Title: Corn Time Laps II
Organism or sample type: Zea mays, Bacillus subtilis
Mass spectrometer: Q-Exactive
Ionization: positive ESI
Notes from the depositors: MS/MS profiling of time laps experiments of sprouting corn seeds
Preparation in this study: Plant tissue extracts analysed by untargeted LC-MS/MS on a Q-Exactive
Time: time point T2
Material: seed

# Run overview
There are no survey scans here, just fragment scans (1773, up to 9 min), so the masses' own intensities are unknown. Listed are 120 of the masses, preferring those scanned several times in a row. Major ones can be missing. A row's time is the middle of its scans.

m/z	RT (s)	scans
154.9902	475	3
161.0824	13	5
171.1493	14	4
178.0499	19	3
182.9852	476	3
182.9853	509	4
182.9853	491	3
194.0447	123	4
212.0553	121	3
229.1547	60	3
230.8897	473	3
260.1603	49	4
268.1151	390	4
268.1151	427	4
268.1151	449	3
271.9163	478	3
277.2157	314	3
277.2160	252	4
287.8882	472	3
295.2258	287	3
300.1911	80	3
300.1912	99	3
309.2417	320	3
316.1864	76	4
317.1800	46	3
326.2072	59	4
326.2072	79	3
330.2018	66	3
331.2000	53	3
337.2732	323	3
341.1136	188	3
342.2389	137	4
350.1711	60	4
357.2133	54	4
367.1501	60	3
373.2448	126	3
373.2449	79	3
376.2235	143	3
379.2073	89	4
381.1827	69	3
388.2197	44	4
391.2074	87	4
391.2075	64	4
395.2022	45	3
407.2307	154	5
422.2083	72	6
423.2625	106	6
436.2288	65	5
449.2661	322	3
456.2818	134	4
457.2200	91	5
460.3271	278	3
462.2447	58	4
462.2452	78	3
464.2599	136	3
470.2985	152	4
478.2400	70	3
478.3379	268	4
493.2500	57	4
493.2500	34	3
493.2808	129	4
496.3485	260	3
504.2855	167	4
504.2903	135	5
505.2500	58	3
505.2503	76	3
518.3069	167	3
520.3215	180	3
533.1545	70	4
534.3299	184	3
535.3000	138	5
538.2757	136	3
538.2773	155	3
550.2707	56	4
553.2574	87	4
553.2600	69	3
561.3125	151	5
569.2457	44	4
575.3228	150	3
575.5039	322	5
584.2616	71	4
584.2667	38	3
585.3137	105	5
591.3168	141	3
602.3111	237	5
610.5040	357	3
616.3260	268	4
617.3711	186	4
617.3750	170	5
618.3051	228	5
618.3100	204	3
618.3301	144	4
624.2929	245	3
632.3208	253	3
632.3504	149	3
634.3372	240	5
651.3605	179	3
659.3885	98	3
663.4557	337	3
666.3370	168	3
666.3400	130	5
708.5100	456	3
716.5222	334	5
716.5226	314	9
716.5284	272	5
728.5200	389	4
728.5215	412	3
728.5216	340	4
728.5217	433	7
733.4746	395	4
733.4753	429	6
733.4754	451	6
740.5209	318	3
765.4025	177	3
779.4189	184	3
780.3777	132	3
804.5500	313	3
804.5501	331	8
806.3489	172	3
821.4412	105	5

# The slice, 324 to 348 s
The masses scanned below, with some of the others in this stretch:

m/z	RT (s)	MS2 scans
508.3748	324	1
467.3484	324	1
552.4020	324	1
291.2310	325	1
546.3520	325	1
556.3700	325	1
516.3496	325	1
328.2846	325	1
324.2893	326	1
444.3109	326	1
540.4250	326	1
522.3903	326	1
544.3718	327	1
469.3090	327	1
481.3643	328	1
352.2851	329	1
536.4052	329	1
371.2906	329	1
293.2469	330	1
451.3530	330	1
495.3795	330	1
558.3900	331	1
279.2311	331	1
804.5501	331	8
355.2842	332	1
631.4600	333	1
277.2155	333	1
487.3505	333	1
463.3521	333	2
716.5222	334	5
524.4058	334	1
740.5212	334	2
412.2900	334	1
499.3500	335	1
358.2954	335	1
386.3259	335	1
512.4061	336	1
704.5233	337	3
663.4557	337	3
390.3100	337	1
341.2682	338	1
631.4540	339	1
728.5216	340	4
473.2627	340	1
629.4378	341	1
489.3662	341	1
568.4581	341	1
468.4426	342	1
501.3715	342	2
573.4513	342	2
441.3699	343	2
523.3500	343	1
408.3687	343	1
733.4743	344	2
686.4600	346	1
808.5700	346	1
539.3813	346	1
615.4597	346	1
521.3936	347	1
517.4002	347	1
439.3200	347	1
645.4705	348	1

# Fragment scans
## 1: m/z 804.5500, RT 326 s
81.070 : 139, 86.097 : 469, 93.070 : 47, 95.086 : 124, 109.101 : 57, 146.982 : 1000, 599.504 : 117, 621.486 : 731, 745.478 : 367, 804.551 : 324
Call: A weak lead: PC 36:4, C44H80NO8P, [M+Na]+.
Peaks:
804.551 = C44H80NNaO8P+ precursor
745.478 = C41H71NaO8P+ (loss of C3H9N)
146.982 = C2H5NaO4P+
109.101 = C8H13+
95.086 = C7H11+
93.070 = C7H9+
86.097 = C5H12N+
81.070 = C6H9+

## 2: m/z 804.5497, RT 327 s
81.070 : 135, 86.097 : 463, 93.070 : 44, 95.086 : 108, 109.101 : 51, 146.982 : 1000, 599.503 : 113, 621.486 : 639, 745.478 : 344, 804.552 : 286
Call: A weak lead: PC 36:4, C44H80NO8P, [M+Na]+.
Peaks:
804.552 = C44H80NNaO8P+ precursor
745.478 = C41H71NaO8P+ (loss of C3H9N)
146.982 = C2H5NaO4P+
109.101 = C8H13+
95.086 = C7H11+
93.070 = C7H9+
86.097 = C5H12N+
81.070 = C6H9+

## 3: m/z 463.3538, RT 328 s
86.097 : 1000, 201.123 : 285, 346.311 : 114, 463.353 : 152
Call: Ranked ion formulas (unconfirmed): C27H47N2O4+ 0.64. If right, neutral C27H46N2O4, [M+H]+. If C27H47N2O4+: assigned product ions: 346.311 C23H40NO+, 201.123 C9H17N2O3+, 86.097 C5H12N+. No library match.

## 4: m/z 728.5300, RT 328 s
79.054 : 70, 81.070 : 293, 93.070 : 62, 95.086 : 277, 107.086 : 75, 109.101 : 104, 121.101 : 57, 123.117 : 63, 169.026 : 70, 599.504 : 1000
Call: Ranked ion formulas (unconfirmed): C40H74NO10+ 0.58. If C40H74NO10+: fragments: 599.504 C39H67O4+, 123.117 C9H15+, 121.101 C9H13+, 109.101 C8H13+, 107.086 C8H11+, 95.086 C7H11+, 93.070 C7H9+, 81.070 C6H9+, 79.054 C6H7+. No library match.

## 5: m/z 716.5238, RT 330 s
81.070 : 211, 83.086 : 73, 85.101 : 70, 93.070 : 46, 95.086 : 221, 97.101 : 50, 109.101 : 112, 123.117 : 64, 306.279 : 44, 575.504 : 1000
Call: PE 34:2, C39H74NO8P, [M+H]+; phosphatidylethanolamine by its class-specific fragments.
Peaks:
575.504 = C37H67O4+
306.279 = C20H36NO+
123.117 = C9H15+
109.101 = C8H13+
97.101 = C7H13+
95.086 = C7H11+
93.070 = C7H9+
85.101 = C6H13+
83.086 = C6H11+
81.070 = C6H9+

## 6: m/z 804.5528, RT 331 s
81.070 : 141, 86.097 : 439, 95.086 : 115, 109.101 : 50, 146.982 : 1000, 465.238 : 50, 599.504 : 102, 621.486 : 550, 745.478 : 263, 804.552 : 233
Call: A weak lead: PC 36:4, C44H80NO8P, [M+Na]+.
Peaks:
804.552 = C44H80NNaO8P+ precursor
745.478 = C41H71NaO8P+ (loss of C3H9N)
146.982 = C2H5NaO4P+
109.101 = C8H13+
95.086 = C7H11+
86.097 = C5H12N+
81.070 = C6H9+

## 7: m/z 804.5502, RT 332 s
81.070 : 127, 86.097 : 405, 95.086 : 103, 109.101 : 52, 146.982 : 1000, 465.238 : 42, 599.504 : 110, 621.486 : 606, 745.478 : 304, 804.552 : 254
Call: A weak lead: PC 36:4, C44H80NO8P, [M+Na]+.
Peaks:
804.552 = C44H80NNaO8P+ precursor
745.478 = C41H71NaO8P+ (loss of C3H9N)
146.982 = C2H5NaO4P+
109.101 = C8H13+
95.086 = C7H11+
86.097 = C5H12N+
81.070 = C6H9+

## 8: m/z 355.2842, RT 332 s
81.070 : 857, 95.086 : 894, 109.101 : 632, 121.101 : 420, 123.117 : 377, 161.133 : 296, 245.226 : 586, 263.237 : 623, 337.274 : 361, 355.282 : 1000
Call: Likely formula C21H38O4 ([M+H]+, ion C21H39O4+).
Peaks:
355.282 = C21H39O4+ precursor
337.274 = C21H37O3+ (loss of H2O)
263.237 = C18H31O+ (loss of C3H8O3)
245.226 = C18H29+
161.133 = C12H17+
123.117 = C9H15+
121.101 = C9H13+
109.101 = C8H13+
95.086 = C7H11+
81.070 = C6H9+

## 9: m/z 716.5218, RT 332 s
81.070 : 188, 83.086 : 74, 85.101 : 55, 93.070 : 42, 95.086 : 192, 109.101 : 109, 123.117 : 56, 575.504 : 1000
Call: [M+H]+ of PE 34:2, C39H74NO8P (rule-based lipid annotation).
Peaks:
575.504 = C37H67O4+
123.117 = C9H15+
109.101 = C8H13+
95.086 = C7H11+
93.070 = C7H9+
85.101 = C6H13+
83.086 = C6H11+
81.070 = C6H9+

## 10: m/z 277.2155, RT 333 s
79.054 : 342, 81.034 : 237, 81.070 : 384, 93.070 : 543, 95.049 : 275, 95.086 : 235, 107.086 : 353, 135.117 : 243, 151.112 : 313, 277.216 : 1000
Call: The ion is C18H29O2+.
Peaks:
277.216 = C18H29O2+ precursor
151.112 = C10H15O+
135.117 = C10H15+
107.086 = C8H11+
95.086 = C7H11+
95.049 = C6H7O+
93.070 = C7H9+
81.070 = C6H9+
81.034 = C5H5O+
79.054 = C6H7+

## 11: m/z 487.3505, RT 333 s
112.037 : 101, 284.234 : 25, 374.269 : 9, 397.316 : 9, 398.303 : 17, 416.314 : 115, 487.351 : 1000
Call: Ion formula probably C27H48N2NaO4+.
Peaks:
487.351 = C27H48N2NaO4+ precursor
284.234 = C18H31NNa+
112.037 = C3H7NNaO2+
Chance of each structure for C27H48N2O4 [M+Na]+:
CCCCCC=CCC=CCCCCCCCC(=O)NC(C(=O)NC(C)C(=O)O)C(C)CC (in silico): 0.13
not listed: 0.87

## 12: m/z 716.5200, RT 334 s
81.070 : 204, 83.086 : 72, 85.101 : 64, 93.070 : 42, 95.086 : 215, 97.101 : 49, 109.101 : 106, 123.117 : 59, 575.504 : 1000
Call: Lipid: PE 34:2 (C39H74NO8P, [M+H]+).
Peaks:
575.504 = C37H67O4+
123.117 = C9H15+
109.101 = C8H13+
97.101 = C7H13+
95.086 = C7H11+
93.070 = C7H9+
85.101 = C6H13+
83.086 = C6H11+
81.070 = C6H9+

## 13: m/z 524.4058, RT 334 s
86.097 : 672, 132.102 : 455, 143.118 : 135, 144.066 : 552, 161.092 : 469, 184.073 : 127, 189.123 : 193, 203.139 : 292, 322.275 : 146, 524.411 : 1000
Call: Fragments with one fitting formula: 144.066 C6H10NO3+, 86.097 C5H12N+. Ranked ion formulas (unconfirmed): C29H54N3O5+ 0.20. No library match.

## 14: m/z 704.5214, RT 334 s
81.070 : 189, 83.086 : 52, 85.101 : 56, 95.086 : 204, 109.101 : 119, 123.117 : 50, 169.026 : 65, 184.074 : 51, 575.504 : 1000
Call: The ion is C38H75NO8P+. Likely class: Glycerophospholipids.
Peaks:
575.504 = C37H67O4+
184.074 = C5H15NO4P+
169.026 = C4H10O5P+
123.117 = C9H15+
109.101 = C8H13+
95.086 = C7H11+
85.101 = C6H13+
83.086 = C6H11+
81.070 = C6H9+

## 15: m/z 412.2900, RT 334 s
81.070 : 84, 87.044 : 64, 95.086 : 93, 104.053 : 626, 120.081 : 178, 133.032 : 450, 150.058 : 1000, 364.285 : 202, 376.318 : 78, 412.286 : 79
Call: A weak lead: FA 18:2 amide of methionine, C23H41NO3S, [M+H]+.
Peaks:
412.286 = C23H42NO3S+ precursor
364.285 = C22H38NO3+ (loss of CH4S)
150.058 = C5H12NO2S+
133.032 = C5H9O2S+
120.081 = C8H10N+
104.053 = C4H10NS+
95.086 = C7H11+
87.044 = C4H7O2+
81.070 = C6H9+

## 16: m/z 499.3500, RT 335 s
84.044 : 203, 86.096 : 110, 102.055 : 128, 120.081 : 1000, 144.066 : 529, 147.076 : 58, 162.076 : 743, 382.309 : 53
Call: Fragments with one fitting formula: 147.076 C5H11N2O3+, 144.066 C6H10NO3+, 120.081 C8H10N+, 102.055 C4H8NO2+, 86.096 C5H12N+, 84.044 C4H6NO+. Commonly read as 120.081 (phenylalanine immonium), 84.044 (glutamate or glutamine fragment), though other structures fit. Ranked ion formulas (unconfirmed): C23H52N2O7P+ 0.09; C30H47N2O4+ 0.08. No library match.

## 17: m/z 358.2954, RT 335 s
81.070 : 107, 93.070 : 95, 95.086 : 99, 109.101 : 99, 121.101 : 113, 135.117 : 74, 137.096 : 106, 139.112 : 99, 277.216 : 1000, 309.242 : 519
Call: Likely formula C20H36O4 ([M+NH4]+, ion C20H40NO4+).
Peaks:
309.242 = C19H33O3+
277.216 = C18H29O2+
139.112 = C9H15O+
137.096 = C9H13O+
135.117 = C10H15+
121.101 = C9H13+
109.101 = C8H13+
95.086 = C7H11+
93.070 = C7H9+
81.070 = C6H9+
Chance of each structure for C20H36O4 [M+NH4]+:
dimethyl (E)-octadec-9-enedioate, COC(=O)CCCCCCCC=CCCCCCCCC(=O)OC: 0.10
not listed: 0.90

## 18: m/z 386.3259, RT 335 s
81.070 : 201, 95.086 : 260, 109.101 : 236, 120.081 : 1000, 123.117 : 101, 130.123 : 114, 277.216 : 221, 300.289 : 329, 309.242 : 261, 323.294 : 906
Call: The ion is C22H44NO4+.
Peaks:
323.294 = C21H39O2+ (loss of CH5NO2)
309.242 = C19H33O3+
300.289 = C18H38NO2+ (loss of C4H6O2)
123.117 = C9H15+
109.101 = C8H13+
95.086 = C7H11+
81.070 = C6H9+

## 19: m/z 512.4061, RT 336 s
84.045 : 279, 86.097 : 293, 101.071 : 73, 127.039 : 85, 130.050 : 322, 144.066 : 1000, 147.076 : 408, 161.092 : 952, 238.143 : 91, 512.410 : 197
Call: Ion formula probably C28H54N3O5+. Another ion of the same compound would help confirm this.
Peaks:
512.410 = C28H54N3O5+ precursor
238.143 = C13H20NO3+
161.092 = C6H13N2O3+
147.076 = C5H11N2O3+
144.066 = C6H10NO3+
130.050 = C5H8NO3+
127.039 = C6H7O3+
101.071 = C4H9N2O+
86.097 = C5H12N+
84.045 = C4H6NO+

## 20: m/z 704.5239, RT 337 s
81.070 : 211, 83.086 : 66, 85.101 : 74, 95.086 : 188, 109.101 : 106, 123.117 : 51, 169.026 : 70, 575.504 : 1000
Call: The ion is C38H75NO8P+. Likely class: Glycerophospholipids.
Peaks:
575.504 = C37H67O4+
169.026 = C4H10O5P+
123.117 = C9H15+
109.101 = C8H13+
95.086 = C7H11+
85.101 = C6H13+
83.086 = C6H11+
81.070 = C6H9+

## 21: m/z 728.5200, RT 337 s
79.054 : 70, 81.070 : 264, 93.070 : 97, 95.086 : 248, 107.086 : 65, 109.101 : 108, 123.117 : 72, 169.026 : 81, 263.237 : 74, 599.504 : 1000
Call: Likely CCCCCC=CCC=CCCCCCCCC(=O)OCC(COP(=O)(O)OC)OC(=O)CCCCCCCC=CCC=CCCCCC or a close isomer (C40H71O8P, [M+NH4]+). Likely class: Glycerophospholipids.
Peaks:
599.504 = C39H67O4+
263.237 = C18H31O+
169.026 = C4H10O5P+
123.117 = C9H15+
109.101 = C8H13+
107.086 = C8H11+
95.086 = C7H11+
93.070 = C7H9+
81.070 = C6H9+
79.054 = C6H7+

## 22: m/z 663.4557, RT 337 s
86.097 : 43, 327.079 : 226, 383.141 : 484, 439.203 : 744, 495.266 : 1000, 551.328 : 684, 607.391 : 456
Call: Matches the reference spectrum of Tris(2,4-di-tert-butylphenyl)phosphate. Formula C42H63O4P, ion [M+H]+, structure c1(C(C)(C)C)cc(C(C)(C)C)ccc1OP(=O)(Oc1ccc(C(C)(C)C)cc1C(C)(C)C)Oc1ccc(C(C)(C)C)cc1C(C)(C)C. Stereochemistry is not determined. Class: Organic acids and derivatives > Organic phosphoric acids and derivatives.
Peaks:
607.391 = C38H56O4P+ (loss of C4H8)
551.328 = C34H48O4P+
495.266 = C30H40O4P+
439.203 = C26H32O4P+
383.141 = C22H24O4P+

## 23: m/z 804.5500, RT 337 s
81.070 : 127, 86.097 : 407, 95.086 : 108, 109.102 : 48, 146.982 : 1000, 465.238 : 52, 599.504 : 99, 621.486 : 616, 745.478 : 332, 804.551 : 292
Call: A weak lead: PC 36:4, C44H80NO8P, [M+Na]+.
Peaks:
804.551 = C44H80NNaO8P+ precursor
745.478 = C41H71NaO8P+ (loss of C3H9N)
146.982 = C2H5NaO4P+
109.102 = C8H13+
95.086 = C7H11+
86.097 = C5H12N+
81.070 = C6H9+

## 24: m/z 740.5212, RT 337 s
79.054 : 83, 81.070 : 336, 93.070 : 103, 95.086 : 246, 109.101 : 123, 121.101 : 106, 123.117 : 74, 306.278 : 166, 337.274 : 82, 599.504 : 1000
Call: PE 36:4, C41H74NO8P, [M+H]+; phosphatidylethanolamine by its class-specific fragments.
Peaks:
599.504 = C39H67O4+
337.274 = C21H37O3+
306.278 = C20H36NO+
123.117 = C9H15+
121.101 = C9H13+
109.101 = C8H13+
95.086 = C7H11+
93.070 = C7H9+
81.070 = C6H9+
79.054 = C6H7+

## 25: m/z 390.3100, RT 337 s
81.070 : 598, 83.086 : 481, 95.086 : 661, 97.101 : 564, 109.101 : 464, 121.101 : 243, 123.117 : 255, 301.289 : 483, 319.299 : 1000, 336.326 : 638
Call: Fragments with one fitting formula: 123.117 C9H15+, 121.101 C9H13+, 109.101 C8H13+, 97.101 C7H13+, 95.086 C7H11+, 83.086 C6H11+, 81.070 C6H9+. No formula scored well. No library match.

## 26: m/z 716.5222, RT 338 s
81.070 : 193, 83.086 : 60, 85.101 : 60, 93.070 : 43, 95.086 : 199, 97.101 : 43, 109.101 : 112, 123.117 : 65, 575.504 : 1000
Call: Lipid: PE 34:2 (C39H74NO8P, [M+H]+).
Peaks:
575.504 = C37H67O4+
123.117 = C9H15+
109.101 = C8H13+
97.101 = C7H13+
95.086 = C7H11+
93.070 = C7H9+
85.101 = C6H13+
83.086 = C6H11+
81.070 = C6H9+

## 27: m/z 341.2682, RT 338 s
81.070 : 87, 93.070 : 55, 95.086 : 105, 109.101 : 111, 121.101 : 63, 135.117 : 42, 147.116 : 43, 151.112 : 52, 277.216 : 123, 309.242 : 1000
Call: Appears at about the same time as scan 17, and the two masses fit one molecule, C20H36O4, as [M+NH4]+ there and [M+H]+ here. That would make the ion C20H37O4+.
Peaks:
309.242 = C19H33O3+ (loss of CH4O)
277.216 = C18H29O2+
151.112 = C10H15O+
147.116 = C11H15+
135.117 = C10H15+
121.101 = C9H13+
109.101 = C8H13+
95.086 = C7H11+
93.070 = C7H9+
81.070 = C6H9+

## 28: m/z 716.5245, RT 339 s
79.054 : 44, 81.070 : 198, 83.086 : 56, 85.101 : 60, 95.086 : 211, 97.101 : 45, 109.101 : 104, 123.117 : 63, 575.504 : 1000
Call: phosphatidylethanolamine; PE 34:2; C39H74NO8P; [M+H]+. Only the total of carbons and double bonds is known.
Peaks:
575.504 = C37H67O4+
123.117 = C9H15+
109.101 = C8H13+
97.101 = C7H13+
95.086 = C7H11+
85.101 = C6H13+
83.086 = C6H11+
81.070 = C6H9+
79.054 = C6H7+

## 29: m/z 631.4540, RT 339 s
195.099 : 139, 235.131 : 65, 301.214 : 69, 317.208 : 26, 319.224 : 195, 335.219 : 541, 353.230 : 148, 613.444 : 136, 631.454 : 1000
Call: Likely formula C36H64O7 ([M+Na]+, ion C36H64NaO7+). Likely class: Fatty Acyls.
Peaks:
631.454 = C36H64NaO7+ precursor
613.444 = C36H62NaO6+ (loss of H2O)
353.230 = C18H34NaO5+
335.219 = C18H32NaO4+
319.224 = C18H32NaO3+
317.208 = C18H30NaO3+
301.214 = C18H30NaO2+
235.131 = C12H20NaO3+
195.099 = C9H16NaO3+

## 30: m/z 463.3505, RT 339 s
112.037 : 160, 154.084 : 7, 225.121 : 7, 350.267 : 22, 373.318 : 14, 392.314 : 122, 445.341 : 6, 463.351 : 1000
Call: Likely formula C25H48N2O4 ([M+Na]+, ion C25H48N2NaO4+). Likely class: Carboxylic acids and derivatives. This scan alone may not settle the call.
Peaks:
463.351 = C25H48N2NaO4+ precursor
445.341 = C25H46N2NaO3+ (loss of H2O)
373.318 = C22H42N2NaO+ (loss of C3H6O3)
225.121 = C9H18N2NaO3+
154.084 = C6H13NNaO2+
112.037 = C3H7NNaO2+
Chance of each structure for C25H48N2O4 [M+Na]+:
CCCCCCCCCCCCCCCC(=O)NC(C(=O)NC(C)C(=O)O)C(C)CC (in silico): 0.07
CCCCCCCCCCCCCCCC(=O)NC(CC(C)C)C(=O)NC(C)C(=O)O (in silico): 0.06
not listed: 0.87

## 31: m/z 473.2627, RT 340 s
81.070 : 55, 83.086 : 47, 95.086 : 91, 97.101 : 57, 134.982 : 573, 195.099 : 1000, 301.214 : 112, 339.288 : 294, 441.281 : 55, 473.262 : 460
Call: [M+Na]+ of C22H43O7P; a weak lead is CCCCCCCCC=CCCCCCCCC(=O)OCC(O)COP(=O)(O)OC or something close to it. Likely class: Glycerophospholipids.
Peaks:
473.262 = C22H43NaO7P+ precursor
195.099 = C9H16NaO3+
134.982 = CH5NaO4P+
97.101 = C7H13+
95.086 = C7H11+
83.086 = C6H11+
81.070 = C6H9+
Chance of each structure for C22H43O7P [M+Na]+:
CCCCCCCCC=CCCCCCCCC(=O)OCC(O)COP(=O)(O)OC: 0.35
CCCCCCCCC=CCCCCCCCC(=O)OC(CO)COP(=O)(O)OC: 0.25
not listed: 0.40

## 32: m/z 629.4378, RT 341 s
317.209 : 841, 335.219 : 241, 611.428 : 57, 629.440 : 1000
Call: Likely formula C36H62O7 ([M+Na]+, ion C36H62NaO7+). Likely class: Fatty Acyls.
Peaks:
629.440 = C36H62NaO7+ precursor
611.428 = C36H60NaO6+ (loss of H2O)
335.219 = C18H32NaO4+
317.209 = C18H30NaO3+

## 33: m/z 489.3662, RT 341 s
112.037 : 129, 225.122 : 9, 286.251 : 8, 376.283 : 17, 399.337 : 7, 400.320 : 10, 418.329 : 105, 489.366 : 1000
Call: Likely formula C27H50N2O4 ([M+Na]+, ion C27H50N2NaO4+). Likely class: Carboxylic acids and derivatives.
Peaks:
489.366 = C27H50N2NaO4+ precursor
286.251 = C18H33NNa+
225.122 = C9H18N2NaO3+
112.037 = C3H7NNaO2+
Chance of each structure for C27H50N2O4 [M+Na]+:
CCCCCCCCC=CCCCCCCCC(=O)NC(C(=O)NC(C)C(=O)O)C(C)CC (in silico): 0.08
not listed: 0.92

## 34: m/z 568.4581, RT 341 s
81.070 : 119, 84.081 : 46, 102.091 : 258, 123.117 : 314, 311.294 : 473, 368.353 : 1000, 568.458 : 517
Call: Likely formula C33H61NO6 ([M+H]+, ion C33H62NO6+). Likely class: Fatty Acyls.
Peaks:
568.458 = C33H62NO6+ precursor
368.353 = C23H46NO2+
311.294 = C20H39O2+
123.117 = C9H15+
102.091 = C5H12NO+
84.081 = C5H10N+
81.070 = C6H9+
Chance of each structure for C33H61NO6 [M+H]+:
CCCCCCCCCCCCCCCCCC(=O)OCCN1C(C)(C)CC(OC(=O)CCC(=O)O)CC1(C)C (in silico): 0.22
not listed: 0.78

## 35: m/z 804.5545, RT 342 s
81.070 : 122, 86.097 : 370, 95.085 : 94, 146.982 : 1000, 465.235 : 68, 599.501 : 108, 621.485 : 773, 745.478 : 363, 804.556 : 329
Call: Likely formula C44H80NO8P ([M+Na]+, ion C44H80NNaO8P+). Likely class: Glycerophospholipids. This scan alone may not settle the call.
Peaks:
804.556 = C44H80NNaO8P+ precursor
745.478 = C41H71NaO8P+ (loss of C3H9N)
146.982 = C2H5NaO4P+
95.085 = C7H11+
86.097 = C5H12N+
81.070 = C6H9+

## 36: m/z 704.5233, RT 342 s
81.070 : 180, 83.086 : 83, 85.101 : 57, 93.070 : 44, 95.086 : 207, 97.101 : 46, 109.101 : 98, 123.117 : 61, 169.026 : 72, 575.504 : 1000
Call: The ion is C38H75NO8P+. Likely class: Glycerophospholipids.
Peaks:
575.504 = C37H67O4+
169.026 = C4H10O5P+
123.117 = C9H15+
109.101 = C8H13+
97.101 = C7H13+
95.086 = C7H11+
93.070 = C7H9+
85.101 = C6H13+
83.086 = C6H11+
81.070 = C6H9+

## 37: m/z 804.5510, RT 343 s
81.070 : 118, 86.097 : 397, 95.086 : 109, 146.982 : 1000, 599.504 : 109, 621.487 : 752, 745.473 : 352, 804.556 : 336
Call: Likely formula C44H80NO8P ([M+Na]+, ion C44H80NNaO8P+). Likely class: Glycerophospholipids.
Peaks:
804.556 = C44H80NNaO8P+ precursor
146.982 = C2H5NaO4P+
95.086 = C7H11+
86.097 = C5H12N+
81.070 = C6H9+

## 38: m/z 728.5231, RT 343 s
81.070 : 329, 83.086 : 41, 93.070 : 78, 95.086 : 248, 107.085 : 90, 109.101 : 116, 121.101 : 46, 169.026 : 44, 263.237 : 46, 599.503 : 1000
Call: Likely CCCCCC=CCC=CCCCCCCCC(=O)OCC(COP(=O)(O)OC)OC(=O)CCCCCCCC=CCC=CCCCCC or a close isomer (C40H71O8P, [M+NH4]+). Likely class: Glycerophospholipids.
Peaks:
599.503 = C39H67O4+
263.237 = C18H31O+
169.026 = C4H10O5P+
121.101 = C9H13+
109.101 = C8H13+
107.085 = C8H11+
95.086 = C7H11+
93.070 = C7H9+
83.086 = C6H11+
81.070 = C6H9+

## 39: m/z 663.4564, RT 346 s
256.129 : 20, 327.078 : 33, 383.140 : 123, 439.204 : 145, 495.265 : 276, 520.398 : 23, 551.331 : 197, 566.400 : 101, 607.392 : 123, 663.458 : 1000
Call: [M+H]+ of C42H63O4P. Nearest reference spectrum Tris(2,4-di-tert-butylphenyl)phosphate, CC(C)(C)c1ccc(OP(=O)(Oc2ccc(C(C)(C)C)cc2C(C)(C)C)Oc2ccc(C(C)(C)C)cc2C(C)(C)C)c(C(C)(C)C)c1; the fit is partial, so an isomer is as likely. (Organic acids and derivatives > Organic phosphoric acids and derivatives).
Peaks:
663.458 = C42H64O4P+ precursor
607.392 = C38H56O4P+ (loss of C4H8)
551.331 = C34H48O4P+
495.265 = C30H40O4P+
439.204 = C26H32O4P+
383.140 = C22H24O4P+

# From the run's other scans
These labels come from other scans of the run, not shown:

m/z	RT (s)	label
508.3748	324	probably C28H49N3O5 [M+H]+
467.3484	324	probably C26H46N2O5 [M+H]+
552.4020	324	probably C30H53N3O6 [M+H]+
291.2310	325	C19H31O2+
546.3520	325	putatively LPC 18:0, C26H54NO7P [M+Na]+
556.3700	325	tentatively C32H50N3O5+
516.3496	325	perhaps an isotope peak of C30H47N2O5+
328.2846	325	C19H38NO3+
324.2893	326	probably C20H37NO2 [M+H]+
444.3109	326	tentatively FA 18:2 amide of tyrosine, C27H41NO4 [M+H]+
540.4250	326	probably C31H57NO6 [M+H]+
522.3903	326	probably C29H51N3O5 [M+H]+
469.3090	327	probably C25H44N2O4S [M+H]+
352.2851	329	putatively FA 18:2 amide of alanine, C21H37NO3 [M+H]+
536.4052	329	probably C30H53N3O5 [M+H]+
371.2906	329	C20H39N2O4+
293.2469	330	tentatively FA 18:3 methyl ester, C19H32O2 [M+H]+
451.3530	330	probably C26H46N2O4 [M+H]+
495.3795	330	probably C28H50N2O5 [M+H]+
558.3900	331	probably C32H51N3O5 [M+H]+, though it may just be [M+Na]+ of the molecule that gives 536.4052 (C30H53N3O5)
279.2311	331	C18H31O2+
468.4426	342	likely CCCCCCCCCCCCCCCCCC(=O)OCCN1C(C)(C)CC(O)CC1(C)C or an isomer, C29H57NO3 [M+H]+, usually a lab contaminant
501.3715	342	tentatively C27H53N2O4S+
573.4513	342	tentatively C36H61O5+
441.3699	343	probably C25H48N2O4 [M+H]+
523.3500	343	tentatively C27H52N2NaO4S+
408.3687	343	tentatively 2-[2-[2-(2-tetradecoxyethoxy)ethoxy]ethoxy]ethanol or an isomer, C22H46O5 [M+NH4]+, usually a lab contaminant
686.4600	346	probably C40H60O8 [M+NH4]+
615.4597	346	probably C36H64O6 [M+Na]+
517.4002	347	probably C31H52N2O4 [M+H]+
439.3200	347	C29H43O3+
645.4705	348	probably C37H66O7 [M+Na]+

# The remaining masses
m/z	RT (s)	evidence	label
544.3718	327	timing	probably [M+Na]+ of the molecule that gives 522.3903 (C29H51N3O5)
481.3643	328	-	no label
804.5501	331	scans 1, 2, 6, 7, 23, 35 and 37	tentatively PC 36:4, C44H80NO8P [M+Na]+
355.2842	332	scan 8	probably C21H38O4 [M+H]+
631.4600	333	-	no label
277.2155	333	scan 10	C18H29O2+
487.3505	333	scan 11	tentatively C27H48N2NaO4+
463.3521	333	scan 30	probably C25H48N2O4 [M+Na]+
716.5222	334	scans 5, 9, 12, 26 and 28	PE 34:2, C39H74NO8P [M+H]+
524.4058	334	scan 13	no label
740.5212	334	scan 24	PE 36:4, C41H74NO8P [M+H]+
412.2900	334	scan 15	tentatively FA 18:2 amide of methionine, C23H41NO3S [M+H]+
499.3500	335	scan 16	no label
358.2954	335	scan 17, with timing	probably [M+NH4]+ of the molecule that gives 341.2682 (C20H36O4)
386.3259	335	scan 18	C22H44NO4+
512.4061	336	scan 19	tentatively C28H54N3O5+
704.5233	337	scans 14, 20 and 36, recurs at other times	C38H75NO8P+ (perhaps background, or a peak's tail)
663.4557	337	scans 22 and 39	putatively Tris(2,4-di-tert-butylphenyl)phosphate, C42H63O4P [M+H]+, usually a lab contaminant
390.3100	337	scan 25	no label
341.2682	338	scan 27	probably C20H36O4 [M+H]+
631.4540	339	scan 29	probably C36H64O7 [M+Na]+
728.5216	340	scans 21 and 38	likely CCCCCC=CCC=CCCCCCCCC(=O)OCC(COP(=O)(O)OC)OC(=O)CCCCCCCC=CCC=CCCCCC or an isomer, C40H71O8P [M+NH4]+
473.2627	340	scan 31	tentatively CCCCCCCCC=CCCCCCCCC(=O)OCC(O)COP(=O)(O)OC or an isomer, C22H43O7P [M+Na]+
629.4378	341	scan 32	probably C36H62O7 [M+Na]+
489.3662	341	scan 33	probably C27H50N2O4 [M+Na]+
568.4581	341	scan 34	probably C33H61NO6 [M+H]+
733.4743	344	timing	probably [M+Na]+ of the molecule that gives 728.5216 (C40H71O8P)
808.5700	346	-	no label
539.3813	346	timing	probably [M+Na]+ of the molecule that gives 517.4002 (C31H52N2O4)
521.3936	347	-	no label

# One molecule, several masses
- At 326 s, 2 masses probably come from one molecule, C29H51N3O5: 522.3903 [M+H]+ and 544.3718 [M+Na]+.
- At 338 s, 2 masses probably come from one molecule, C20H36O4: 341.2682 [M+H]+ and 358.2954 [M+NH4]+.
- At 340 s, 2 masses probably come from one molecule, likely CCCCCC=CCC=CCCCCCCCC(=O)OCC(COP(=O)(O)OC)OC(=O)CCCCCCCC=CCC=CCCCCC or an isomer (C40H71O8P): 728.5216 [M+NH4]+ and 733.4743 [M+Na]+.
- At 347 s, 2 masses probably come from one molecule, C31H52N2O4: 517.4002 [M+H]+ and 539.3813 [M+Na]+.